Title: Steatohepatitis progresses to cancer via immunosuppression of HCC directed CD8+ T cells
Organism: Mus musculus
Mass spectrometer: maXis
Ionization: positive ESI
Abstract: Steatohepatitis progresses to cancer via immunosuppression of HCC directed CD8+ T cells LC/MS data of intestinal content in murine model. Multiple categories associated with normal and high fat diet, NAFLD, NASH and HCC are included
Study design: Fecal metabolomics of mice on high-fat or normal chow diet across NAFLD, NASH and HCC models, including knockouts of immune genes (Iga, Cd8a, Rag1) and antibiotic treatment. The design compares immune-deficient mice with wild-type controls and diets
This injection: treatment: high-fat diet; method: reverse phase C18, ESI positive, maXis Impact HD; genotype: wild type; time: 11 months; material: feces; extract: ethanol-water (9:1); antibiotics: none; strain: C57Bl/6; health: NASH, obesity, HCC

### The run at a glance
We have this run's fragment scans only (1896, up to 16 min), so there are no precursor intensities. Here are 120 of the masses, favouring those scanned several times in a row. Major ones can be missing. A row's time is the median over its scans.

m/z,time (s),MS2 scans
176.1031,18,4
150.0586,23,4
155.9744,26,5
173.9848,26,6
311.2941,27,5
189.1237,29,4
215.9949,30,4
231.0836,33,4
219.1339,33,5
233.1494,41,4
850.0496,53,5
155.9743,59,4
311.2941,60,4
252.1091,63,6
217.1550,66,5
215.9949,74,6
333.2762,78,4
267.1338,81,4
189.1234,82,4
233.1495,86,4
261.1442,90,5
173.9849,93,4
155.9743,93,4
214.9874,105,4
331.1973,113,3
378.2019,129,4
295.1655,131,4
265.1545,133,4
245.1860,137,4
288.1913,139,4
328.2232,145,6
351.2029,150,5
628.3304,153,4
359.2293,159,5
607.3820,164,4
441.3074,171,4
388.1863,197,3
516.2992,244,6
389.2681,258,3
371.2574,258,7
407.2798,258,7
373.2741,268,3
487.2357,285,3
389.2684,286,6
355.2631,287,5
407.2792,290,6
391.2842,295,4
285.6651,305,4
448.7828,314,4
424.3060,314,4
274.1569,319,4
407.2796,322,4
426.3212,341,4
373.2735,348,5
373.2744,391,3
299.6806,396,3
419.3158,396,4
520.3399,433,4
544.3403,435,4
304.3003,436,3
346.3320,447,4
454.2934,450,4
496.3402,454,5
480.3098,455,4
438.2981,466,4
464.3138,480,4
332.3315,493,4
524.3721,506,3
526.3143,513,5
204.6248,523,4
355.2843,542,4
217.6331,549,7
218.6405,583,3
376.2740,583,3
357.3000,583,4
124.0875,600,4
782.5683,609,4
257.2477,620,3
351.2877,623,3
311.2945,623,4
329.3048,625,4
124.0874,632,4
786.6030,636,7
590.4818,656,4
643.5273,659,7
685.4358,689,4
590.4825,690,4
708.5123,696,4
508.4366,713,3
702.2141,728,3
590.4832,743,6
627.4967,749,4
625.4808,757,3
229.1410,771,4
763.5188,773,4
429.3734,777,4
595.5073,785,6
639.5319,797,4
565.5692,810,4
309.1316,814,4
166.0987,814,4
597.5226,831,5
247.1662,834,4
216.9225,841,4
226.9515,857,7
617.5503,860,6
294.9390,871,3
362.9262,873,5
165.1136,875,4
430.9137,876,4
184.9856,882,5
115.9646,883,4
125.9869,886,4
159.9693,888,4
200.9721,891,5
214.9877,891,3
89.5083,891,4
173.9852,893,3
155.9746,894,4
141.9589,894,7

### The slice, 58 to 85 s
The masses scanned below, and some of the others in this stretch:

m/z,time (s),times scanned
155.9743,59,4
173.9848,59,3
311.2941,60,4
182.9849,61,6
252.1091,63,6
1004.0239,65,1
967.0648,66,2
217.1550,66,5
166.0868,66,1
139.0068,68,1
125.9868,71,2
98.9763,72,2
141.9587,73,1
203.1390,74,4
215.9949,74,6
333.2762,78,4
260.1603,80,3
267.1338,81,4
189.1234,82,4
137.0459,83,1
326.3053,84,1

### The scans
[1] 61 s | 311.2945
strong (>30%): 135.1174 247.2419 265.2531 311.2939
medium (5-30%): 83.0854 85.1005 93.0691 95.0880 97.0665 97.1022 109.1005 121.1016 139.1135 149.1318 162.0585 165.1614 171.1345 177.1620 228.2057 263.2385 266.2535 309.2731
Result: Likely the lipid FA 18:1 ethyl ester (C20H38O2, [M+H]+). (p = 0.75).
Peaks:
- m/z 311.2939 C20H39O2+ (precursor)
- m/z 265.2531 C18H33O+ (C2H6O lost)
- m/z 263.2385 C18H31O+
- m/z 247.2419 C18H31+
- m/z 149.1318 C11H17+
- m/z 135.1174 C10H15+
- m/z 121.1016 C9H13+
- m/z 109.1005 C8H13+
- m/z 97.1022 C7H13+
- m/z 97.0665 C6H9O+
- m/z 93.0691 C7H9+
- m/z 85.1005 C6H13+
- m/z 83.0854 C6H11+

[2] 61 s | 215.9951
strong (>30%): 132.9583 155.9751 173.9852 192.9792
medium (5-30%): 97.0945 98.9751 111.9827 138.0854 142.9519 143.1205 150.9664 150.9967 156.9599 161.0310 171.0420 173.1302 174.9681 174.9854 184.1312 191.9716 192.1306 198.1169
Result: Reads as inorganic or metal-containing ion. (p = 0.80)

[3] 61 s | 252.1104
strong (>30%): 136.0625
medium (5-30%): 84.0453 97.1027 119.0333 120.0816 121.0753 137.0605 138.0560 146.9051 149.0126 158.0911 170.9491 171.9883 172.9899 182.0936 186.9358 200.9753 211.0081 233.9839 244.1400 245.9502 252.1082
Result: Best ion formula, uncertain: C10H14N5O3+. (p = 0.68).
Peaks:
- m/z 252.1082 C10H14N5O3+ (precursor)
- m/z 158.0911 C6H12N3O2+ (C4H2N2O lost)
- m/z 138.0560 C7H8NO2+ (C3H6N4O lost)
- m/z 136.0625 C5H6N5+ (C5H8O3 lost)
- m/z 121.0753 C7H9N2+ (C3H5N3O3 lost)
- m/z 120.0816 C8H10N+ (C2H4N4O3 lost)
- m/z 97.1027 C7H13+ (C3HN5O3 lost)
- m/z 84.0453 C4H6NO+ (C6H8N4O2 lost)

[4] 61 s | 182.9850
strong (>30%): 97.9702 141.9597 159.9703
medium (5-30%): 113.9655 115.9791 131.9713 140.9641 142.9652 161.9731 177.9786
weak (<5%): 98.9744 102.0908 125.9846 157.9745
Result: Reads as inorganic or metal-containing ion. (p = 0.80)

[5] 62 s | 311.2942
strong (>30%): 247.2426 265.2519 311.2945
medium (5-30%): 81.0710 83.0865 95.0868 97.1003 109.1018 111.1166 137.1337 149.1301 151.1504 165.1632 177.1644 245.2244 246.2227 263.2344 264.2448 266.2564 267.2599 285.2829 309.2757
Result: A weak lead: FA 18:1 ethyl ester, C20H38O2, [M+H]+. (p = 0.55).
Peaks:
- m/z 311.2945 C20H39O2+ (precursor)
- m/z 265.2519 C18H33O+ (C2H6O lost)
- m/z 263.2344 C18H31O+
- m/z 247.2426 C18H31+
- m/z 245.2244 C18H29+
- m/z 165.1632 C12H21+ (C8H18O2 lost)
- m/z 137.1337 C10H17+ (C10H22O2 lost)
- m/z 111.1166 C8H15+
- m/z 109.1018 C8H13+
- m/z 97.1003 C7H13+
- m/z 95.0868 C7H11+
- m/z 83.0865 C6H11+
- m/z 81.0710 C6H9+

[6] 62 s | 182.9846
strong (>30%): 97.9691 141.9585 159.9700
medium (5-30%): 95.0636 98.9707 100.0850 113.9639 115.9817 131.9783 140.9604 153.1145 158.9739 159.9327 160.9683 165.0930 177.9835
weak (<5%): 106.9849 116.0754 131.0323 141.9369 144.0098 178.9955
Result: Reads as inorganic or metal-containing ion. (p = 0.80)

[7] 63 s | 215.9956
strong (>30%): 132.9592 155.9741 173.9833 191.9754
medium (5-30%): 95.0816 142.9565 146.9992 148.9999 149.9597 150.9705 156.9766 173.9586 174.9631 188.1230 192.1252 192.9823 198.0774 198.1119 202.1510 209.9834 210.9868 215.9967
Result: Reads as inorganic or metal-containing ion. (p = 0.80)

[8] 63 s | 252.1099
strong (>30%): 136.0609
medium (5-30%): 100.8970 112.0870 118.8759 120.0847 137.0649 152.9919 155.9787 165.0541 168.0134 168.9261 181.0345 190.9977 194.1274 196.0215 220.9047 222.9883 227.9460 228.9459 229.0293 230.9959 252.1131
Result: Ion C10H14N5O3+, likely [M+H]+ of C10H13N5O3; structure open. This scan alone may not settle the call. (p = 0.75).
Peaks:
- m/z 181.0345 C6H5N4O3+ (C4H9N lost)
- m/z 136.0609 C5H6N5+ (C5H8O3 lost)
- m/z 112.0870 C5H10N3+ (C5H4N2O3 lost)
Ranked candidates for C10H13N5O3 [M+H]+:
- cordycepin, Nc1ncnc2c1ncn2C1OC(CO)CC1O: 21%
- Oxetanocin A, Nc1ncnc2c1ncn2C1OC(CO)C1CO: 5%
- 5'-deoxyadenosine, CC1OC(n2cnc3c(N)ncnc32)C(O)C1O: 3%
- Nc1ncnc2c1ncn2C1OCC(CO)C1O: 3%
- 5-(6-aminopurin-9-yl)-4-(hydroxymethyl)oxolan-3-ol, Nc1ncnc2c1ncn2C1OCC(O)C1CO: 3%
- something else: 65%

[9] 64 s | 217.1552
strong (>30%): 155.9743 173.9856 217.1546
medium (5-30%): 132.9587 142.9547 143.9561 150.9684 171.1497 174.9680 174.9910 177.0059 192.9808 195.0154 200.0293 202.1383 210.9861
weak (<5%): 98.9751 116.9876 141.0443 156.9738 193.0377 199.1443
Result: Ion formula C10H21N2O3+; adduct and structure open. This scan alone may not settle the call. Some main peaks are unassigned, so the spectrum may be mixed.

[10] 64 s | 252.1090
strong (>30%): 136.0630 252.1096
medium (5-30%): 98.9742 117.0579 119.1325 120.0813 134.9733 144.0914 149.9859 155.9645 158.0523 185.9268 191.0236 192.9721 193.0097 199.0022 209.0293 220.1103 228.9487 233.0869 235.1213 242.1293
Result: Ion formula C10H14N5O3+; adduct and structure open. This scan alone may not settle the call. Some main peaks are unassigned, so the spectrum may be mixed.

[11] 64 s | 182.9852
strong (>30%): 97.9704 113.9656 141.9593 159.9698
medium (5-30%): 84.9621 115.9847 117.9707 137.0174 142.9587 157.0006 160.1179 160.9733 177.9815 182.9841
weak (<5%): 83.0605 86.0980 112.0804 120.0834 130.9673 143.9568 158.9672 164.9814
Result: Reads as inorganic or metal-containing ion. (p = 0.80)

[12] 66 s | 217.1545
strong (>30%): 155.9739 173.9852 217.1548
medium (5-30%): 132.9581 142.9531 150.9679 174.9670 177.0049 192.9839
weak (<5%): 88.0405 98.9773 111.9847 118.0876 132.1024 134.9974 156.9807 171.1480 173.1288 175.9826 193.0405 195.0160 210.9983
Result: Ion formula C10H21N2O3+; adduct and structure open. This scan alone may not settle the call. Some main peaks are unassigned, so the spectrum may be mixed.

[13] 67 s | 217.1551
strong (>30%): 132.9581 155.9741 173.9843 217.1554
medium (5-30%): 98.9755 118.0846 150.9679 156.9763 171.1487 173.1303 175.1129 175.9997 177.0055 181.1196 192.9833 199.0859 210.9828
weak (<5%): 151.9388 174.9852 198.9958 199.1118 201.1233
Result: Ion formula C10H21N2O3+; adduct and structure open. This scan alone may not settle the call. Some main peaks are unassigned, so the spectrum may be mixed.

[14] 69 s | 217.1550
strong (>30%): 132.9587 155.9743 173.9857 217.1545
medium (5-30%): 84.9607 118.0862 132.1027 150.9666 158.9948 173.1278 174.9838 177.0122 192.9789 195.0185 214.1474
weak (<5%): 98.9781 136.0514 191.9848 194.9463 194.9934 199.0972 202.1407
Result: Ion formula C10H21N2O3+; adduct and structure open. This scan alone may not settle the call. Some main peaks are unassigned, so the spectrum may be mixed.

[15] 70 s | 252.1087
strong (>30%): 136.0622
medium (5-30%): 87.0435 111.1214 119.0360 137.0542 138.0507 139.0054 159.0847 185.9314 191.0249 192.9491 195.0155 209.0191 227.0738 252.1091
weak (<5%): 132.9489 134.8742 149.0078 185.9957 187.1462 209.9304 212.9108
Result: Ion C10H14N5O3+, likely [M+H]+ of C10H13N5O3; structure open. (p = 0.88).
Peaks:
- m/z 252.1091 C10H14N5O3+ (precursor)
- m/z 136.0622 C5H6N5+ (C5H8O3 lost)
- m/z 119.0360 C5H3N4+ (C5H11NO3 lost)
- m/z 87.0435 C4H7O2+ (C6H7N5O lost)
Ranked candidates for C10H13N5O3 [M+H]+:
- cordycepin, Nc1ncnc2c1ncn2C1OC(CO)CC1O: 7%
- Oxetanocin A, Nc1ncnc2c1ncn2C1OC(CO)C1CO: 4%
- something else: 89%

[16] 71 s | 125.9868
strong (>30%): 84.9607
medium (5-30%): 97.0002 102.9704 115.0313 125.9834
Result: Reads as inorganic or metal-containing ion. (p = 0.80)

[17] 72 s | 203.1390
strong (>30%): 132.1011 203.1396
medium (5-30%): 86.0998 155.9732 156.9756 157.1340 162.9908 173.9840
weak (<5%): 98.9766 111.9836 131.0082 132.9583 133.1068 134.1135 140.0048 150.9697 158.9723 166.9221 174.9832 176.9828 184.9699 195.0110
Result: Ion C9H19N2O3+, likely [M+H]+ of C9H18N2O3; structure open.

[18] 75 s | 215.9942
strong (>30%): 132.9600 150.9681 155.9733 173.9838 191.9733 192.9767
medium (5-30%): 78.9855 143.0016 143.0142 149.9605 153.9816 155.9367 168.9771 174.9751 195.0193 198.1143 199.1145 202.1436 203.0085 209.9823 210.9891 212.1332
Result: Reads as inorganic or metal-containing ion. (p = 0.80)

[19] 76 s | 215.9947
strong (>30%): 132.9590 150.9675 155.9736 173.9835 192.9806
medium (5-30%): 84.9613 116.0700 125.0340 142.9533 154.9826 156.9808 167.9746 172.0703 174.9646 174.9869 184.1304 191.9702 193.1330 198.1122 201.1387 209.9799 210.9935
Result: Reads as inorganic or metal-containing ion. (p = 0.80)

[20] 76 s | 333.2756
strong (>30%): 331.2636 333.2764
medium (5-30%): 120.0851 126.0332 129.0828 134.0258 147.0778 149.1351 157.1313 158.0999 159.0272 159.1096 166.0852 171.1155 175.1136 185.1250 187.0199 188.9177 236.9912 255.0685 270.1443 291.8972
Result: Ion formula C20H38NaO2+; adduct and structure open. This ion alone may not settle the call.

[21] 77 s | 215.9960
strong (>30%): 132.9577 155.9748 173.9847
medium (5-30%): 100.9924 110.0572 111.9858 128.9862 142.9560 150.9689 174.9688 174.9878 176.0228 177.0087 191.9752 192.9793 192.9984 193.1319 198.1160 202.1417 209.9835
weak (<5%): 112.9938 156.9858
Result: Reads as inorganic or metal-containing ion. (p = 0.80)

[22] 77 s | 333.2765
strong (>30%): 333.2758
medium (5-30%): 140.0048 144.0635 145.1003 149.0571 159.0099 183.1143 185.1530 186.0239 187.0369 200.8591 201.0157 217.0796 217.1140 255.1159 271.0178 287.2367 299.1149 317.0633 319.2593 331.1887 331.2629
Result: Best ion formula, uncertain: C22H37O2+. This scan alone may not settle the call.

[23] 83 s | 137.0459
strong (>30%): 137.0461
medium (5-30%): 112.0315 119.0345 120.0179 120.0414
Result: Ion C5H5N4O+, likely [M+H]+ of C5H4N4O; structure open. (p = 0.98).
Peaks:
- m/z 137.0461 C5H5N4O+ (precursor)
- m/z 119.0345 C5H3N4+ (H2O lost)
Ranked candidates for C5H4N4O [M+H]+:
- Allopurinol, Oc1ncnc2n[nH]cc12: 30%
- 9-hydroxypurine, On1cnc2cncnc21: 6%
- 2-Hydroxypurine, O=c1ncc2[nH]cnc2[nH]1: 4%
- something else: 60%

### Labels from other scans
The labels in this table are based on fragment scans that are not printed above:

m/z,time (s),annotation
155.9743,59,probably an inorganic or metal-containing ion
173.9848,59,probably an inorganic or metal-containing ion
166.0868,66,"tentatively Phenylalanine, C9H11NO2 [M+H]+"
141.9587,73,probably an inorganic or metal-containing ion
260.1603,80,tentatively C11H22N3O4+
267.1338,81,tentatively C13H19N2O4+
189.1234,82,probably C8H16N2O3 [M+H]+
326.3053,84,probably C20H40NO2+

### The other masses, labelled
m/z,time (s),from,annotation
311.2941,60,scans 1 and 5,"likely FA 18:1 ethyl ester, C20H38O2 [M+H]+"
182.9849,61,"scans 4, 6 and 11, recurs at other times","probably an inorganic or metal-containing ion (perhaps background, or a peak's tail)"
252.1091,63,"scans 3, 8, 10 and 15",probably C10H13N5O3 [M+H]+
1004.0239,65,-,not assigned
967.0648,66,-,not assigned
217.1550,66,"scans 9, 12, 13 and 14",probably C10H21N2O3+ (the spectrum may be mixed)
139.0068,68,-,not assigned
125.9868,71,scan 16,probably an inorganic or metal-containing ion
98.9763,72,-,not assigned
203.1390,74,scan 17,probably C9H18N2O3 [M+H]+
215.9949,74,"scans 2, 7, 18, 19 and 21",probably an inorganic or metal-containing ion
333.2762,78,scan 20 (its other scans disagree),probably C20H38NaO2+
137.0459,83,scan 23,probably C5H4N4O [M+H]+